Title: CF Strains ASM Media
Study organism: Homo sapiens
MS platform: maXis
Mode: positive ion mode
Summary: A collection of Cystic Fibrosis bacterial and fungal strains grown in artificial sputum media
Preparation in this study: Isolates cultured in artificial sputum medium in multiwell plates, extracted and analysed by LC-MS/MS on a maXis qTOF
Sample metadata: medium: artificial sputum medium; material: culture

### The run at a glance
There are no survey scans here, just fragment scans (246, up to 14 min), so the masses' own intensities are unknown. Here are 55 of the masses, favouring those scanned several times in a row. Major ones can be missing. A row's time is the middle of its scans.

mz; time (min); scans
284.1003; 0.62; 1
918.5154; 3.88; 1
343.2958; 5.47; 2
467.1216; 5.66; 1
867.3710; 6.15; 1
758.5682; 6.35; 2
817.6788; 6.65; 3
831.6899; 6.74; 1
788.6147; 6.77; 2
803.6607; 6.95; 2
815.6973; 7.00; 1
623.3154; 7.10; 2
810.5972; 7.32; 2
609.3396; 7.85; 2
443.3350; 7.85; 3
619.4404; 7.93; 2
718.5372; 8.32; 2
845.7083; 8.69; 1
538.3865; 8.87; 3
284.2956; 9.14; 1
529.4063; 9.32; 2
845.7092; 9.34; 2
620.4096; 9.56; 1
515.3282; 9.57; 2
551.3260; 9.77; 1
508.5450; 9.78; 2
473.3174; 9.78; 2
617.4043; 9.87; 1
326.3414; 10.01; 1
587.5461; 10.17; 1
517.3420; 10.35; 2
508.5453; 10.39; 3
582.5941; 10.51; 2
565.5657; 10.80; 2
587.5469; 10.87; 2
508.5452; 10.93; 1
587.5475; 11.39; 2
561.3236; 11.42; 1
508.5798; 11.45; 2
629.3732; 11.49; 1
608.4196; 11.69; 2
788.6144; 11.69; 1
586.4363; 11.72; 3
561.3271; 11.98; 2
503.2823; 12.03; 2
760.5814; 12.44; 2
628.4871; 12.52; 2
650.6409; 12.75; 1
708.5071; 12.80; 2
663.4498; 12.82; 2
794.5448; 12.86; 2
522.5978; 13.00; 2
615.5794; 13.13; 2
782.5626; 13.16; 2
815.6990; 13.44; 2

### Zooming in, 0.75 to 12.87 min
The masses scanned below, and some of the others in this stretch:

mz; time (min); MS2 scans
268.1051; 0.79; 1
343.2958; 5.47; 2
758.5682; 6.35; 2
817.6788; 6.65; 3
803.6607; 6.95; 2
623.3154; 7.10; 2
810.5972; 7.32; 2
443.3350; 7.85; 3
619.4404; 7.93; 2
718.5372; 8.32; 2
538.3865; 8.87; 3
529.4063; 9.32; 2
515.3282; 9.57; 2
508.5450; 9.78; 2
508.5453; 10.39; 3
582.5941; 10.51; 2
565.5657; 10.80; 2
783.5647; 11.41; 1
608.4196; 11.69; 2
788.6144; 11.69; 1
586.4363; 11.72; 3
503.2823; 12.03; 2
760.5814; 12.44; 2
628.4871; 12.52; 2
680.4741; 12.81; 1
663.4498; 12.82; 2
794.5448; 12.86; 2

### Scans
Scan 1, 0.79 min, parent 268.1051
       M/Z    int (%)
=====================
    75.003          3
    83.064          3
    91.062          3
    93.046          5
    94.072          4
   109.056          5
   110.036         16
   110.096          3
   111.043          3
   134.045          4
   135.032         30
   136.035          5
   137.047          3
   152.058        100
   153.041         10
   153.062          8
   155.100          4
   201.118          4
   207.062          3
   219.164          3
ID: Likely formula C10H13N5O4 ([M+H]+, ion C10H14N5O4+). A better scan would help confirm this.
Candidates for C10H13N5O4 [M+H]+, with the chance of each:
- 42% 2'-Deoxyguanosine, N=c1nc(O)c2ncn(C3CC(O)C(CO)O3)c2[nH]1
- 58% not listed
Peak formulas, by exact mass:
- 153.041 C5H5N4O2+

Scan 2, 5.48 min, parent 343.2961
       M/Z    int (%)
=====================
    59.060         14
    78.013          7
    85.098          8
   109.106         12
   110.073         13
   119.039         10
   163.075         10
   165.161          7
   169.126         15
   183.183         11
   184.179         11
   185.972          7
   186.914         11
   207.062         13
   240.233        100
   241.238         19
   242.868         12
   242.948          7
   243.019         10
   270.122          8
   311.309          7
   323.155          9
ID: Ion formula C19H39N2O3+; adduct and structure open. Likely class: Carboxylic acids and derivatives.
Peak formulas, by exact mass:
- 59.060 C2H7N2+
- 163.075 C10H11O2+
- 240.233 C15H30NO+

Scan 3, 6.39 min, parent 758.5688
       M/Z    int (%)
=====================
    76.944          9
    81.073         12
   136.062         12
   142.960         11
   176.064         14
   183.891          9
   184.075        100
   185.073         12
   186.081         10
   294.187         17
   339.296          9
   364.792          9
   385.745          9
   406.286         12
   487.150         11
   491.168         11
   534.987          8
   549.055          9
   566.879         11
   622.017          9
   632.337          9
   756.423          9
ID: Lipid PC 34:2 (C42H80NO8P, [M+H]+); chains and positions are not fixed.
Peak formulas, by exact mass:
- 294.187 C20H24NO+

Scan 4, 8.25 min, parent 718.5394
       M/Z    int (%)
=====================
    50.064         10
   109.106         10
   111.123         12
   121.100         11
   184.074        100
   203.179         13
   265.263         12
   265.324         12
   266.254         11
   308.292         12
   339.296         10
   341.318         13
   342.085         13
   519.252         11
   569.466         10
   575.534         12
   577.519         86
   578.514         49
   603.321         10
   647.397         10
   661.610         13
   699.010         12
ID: Ion formula C39H77NO8P+; adduct and structure open. Likely class: Glycerophospholipids.
Peak formulas, by exact mass:
- 121.100 C9H13+
- 203.179 C15H23+
- 341.318 C25H41+
- 569.466 C34H66O4P+
- 577.519 C37H69O4+
- 578.514 C36H68NO4+

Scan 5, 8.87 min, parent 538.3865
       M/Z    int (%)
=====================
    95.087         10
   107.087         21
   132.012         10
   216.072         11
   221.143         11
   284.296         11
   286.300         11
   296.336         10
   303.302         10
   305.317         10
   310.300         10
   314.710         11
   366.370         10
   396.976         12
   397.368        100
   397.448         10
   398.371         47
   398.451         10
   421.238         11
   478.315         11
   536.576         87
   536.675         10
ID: [M+H]+ of LPE 22:0, C27H56NO7P (rule-based lipid annotation).
Peak formulas, by exact mass:
- 95.087 C7H11+
- 107.087 C8H11+
- 284.296 C18H38NO+
- 366.370 C24H48NO+
- 397.368 C25H49O3+

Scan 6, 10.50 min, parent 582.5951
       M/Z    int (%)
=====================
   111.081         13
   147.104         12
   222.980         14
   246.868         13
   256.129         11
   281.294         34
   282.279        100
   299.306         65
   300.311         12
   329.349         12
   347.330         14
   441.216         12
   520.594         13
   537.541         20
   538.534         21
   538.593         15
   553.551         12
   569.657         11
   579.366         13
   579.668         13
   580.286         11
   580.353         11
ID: Ion formula C36H76N3O2+; adduct and structure open. This ion alone may not settle the call.
Peak formulas, by exact mass:
- 111.081 C7H11O+
- 281.294 C18H37N2+
- 282.279 C18H36NO+
- 299.306 C18H39N2O+
- 538.534 C33H68N3O2+ (C3H8 lost)

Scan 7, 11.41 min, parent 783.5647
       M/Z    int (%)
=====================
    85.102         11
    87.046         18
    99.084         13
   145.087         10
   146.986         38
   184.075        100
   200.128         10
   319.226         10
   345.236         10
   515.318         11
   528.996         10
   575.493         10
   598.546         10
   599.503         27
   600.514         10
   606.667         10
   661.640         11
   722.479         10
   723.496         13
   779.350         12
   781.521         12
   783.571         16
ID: Ion formula probably C43H80N2O8P+.
Peak formulas, by exact mass:
- 85.102 C6H13+
- 145.087 C7H13O3+
- 200.128 C10H18NO3+
- 319.226 C20H31O3+
- 723.496 C41H72O8P+ (C2H8N2 lost)
- 783.571 C43H80N2O8P+ (precursor)

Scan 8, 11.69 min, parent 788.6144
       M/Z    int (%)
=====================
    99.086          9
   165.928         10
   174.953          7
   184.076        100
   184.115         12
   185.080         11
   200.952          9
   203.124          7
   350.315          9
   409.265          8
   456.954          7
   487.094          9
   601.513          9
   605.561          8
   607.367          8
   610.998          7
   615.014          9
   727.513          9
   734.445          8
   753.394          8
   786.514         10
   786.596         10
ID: Probably PC 36:1, C44H86NO8P, as [M+H]+.
Peak formulas, by exact mass:
- 184.076 C12H10NO+

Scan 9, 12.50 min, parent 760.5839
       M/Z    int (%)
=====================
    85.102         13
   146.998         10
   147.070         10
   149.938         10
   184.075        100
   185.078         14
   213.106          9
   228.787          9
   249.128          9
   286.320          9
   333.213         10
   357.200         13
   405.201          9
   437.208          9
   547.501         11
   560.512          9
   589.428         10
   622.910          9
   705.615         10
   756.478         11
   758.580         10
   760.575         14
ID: Level 3: PC 34:1 | C42H82NO8P | [M+H]+. Sum composition; the individual chains are not resolved.
Peak formulas, by exact mass:
- 85.102 C6H13+
- 184.075 C12H10NO+
- 249.128 C18H17O+
- 560.512 C33H71NO3P+

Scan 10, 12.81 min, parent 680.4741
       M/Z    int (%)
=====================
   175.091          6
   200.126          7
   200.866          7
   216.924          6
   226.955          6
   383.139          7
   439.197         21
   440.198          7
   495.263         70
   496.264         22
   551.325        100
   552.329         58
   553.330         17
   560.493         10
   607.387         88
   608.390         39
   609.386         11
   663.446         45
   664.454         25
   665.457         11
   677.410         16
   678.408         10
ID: Ion formula probably C42H67NO4P+. Likely class: Organic phosphoric acids and derivatives.
Peak formulas, by exact mass:
- 383.139 C22H24O4P+
- 495.263 C30H40O4P+
- 551.325 C34H48O4P+
- 607.387 C38H56O4P+ (C4H11N lost)
- 664.454 C41H63NO4P+ (CH4 lost)

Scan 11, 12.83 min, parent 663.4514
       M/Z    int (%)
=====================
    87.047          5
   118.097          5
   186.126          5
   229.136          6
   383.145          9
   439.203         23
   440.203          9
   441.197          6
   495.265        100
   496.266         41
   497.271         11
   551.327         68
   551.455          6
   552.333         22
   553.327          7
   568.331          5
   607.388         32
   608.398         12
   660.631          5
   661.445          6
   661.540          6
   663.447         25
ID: [M+H]+ of C42H63O4P, probably Tris(2,4-di-tert-butylphenyl)phosphate, CC(C)(C)c1ccc(OP(=O)(Oc2ccc(C(C)(C)C)cc2C(C)(C)C)Oc2ccc(C(C)(C)C)cc2C(C)(C)C)c(C(C)(C)C)c1. Likely class: Organic phosphoric acids and derivatives.
Candidates for C42H63O4P [M+H]+, with the chance of each:
- 81% Tris(2,4-di-tert-butylphenyl)phosphate, CC(C)(C)c1ccc(OP(=O)(Oc2ccc(C(C)(C)C)cc2C(C)(C)C)Oc2ccc(C(C)(C)C)cc2C(C)(C)C)c(C(C)(C)C)c1
- 19% not listed
Peak formulas, by exact mass:
- 439.203 C26H32O4P+
- 495.265 C30H40O4P+
- 551.327 C34H48O4P+
- 607.388 C38H56O4P+ (C4H8 lost)

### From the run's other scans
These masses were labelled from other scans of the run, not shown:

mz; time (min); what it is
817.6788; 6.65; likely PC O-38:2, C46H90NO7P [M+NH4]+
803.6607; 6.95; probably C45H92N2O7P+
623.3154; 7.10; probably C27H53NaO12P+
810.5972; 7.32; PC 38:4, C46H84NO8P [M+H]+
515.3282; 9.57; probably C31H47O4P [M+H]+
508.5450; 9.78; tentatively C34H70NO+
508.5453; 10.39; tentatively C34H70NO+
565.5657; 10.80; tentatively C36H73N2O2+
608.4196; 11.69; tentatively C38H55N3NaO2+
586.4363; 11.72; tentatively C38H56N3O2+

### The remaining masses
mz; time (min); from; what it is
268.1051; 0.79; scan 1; probably C10H13N5O4 [M+H]+
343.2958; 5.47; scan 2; C19H39N2O3+
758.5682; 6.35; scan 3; PC 34:2, C42H80NO8P [M+H]+
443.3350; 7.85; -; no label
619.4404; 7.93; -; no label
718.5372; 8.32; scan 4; C39H77NO8P+
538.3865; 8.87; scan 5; LPE 22:0, C27H56NO7P [M+H]+
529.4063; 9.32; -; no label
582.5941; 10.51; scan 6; probably C36H76N3O2+
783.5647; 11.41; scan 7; tentatively C43H80N2O8P+
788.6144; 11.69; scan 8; likely PC 36:1, C44H86NO8P [M+H]+
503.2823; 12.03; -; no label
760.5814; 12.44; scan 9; PC 34:1, C42H82NO8P [M+H]+
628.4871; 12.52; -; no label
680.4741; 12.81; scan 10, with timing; probably [M+NH4]+ of the molecule that gives 663.4498 (likely Tris(2,4-di-tert-butylphenyl)phosphate), usually a lab contaminant
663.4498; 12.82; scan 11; likely Tris(2,4-di-tert-butylphenyl)phosphate, C42H63O4P [M+H]+, usually a lab contaminant
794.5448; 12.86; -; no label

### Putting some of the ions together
- At 12.82 min, 2 masses probably come from one molecule, likely Tris(2,4-di-tert-butylphenyl)phosphate (C42H63O4P), usually a lab contaminant: 663.4498 [M+H]+ and 680.4741 [M+NH4]+.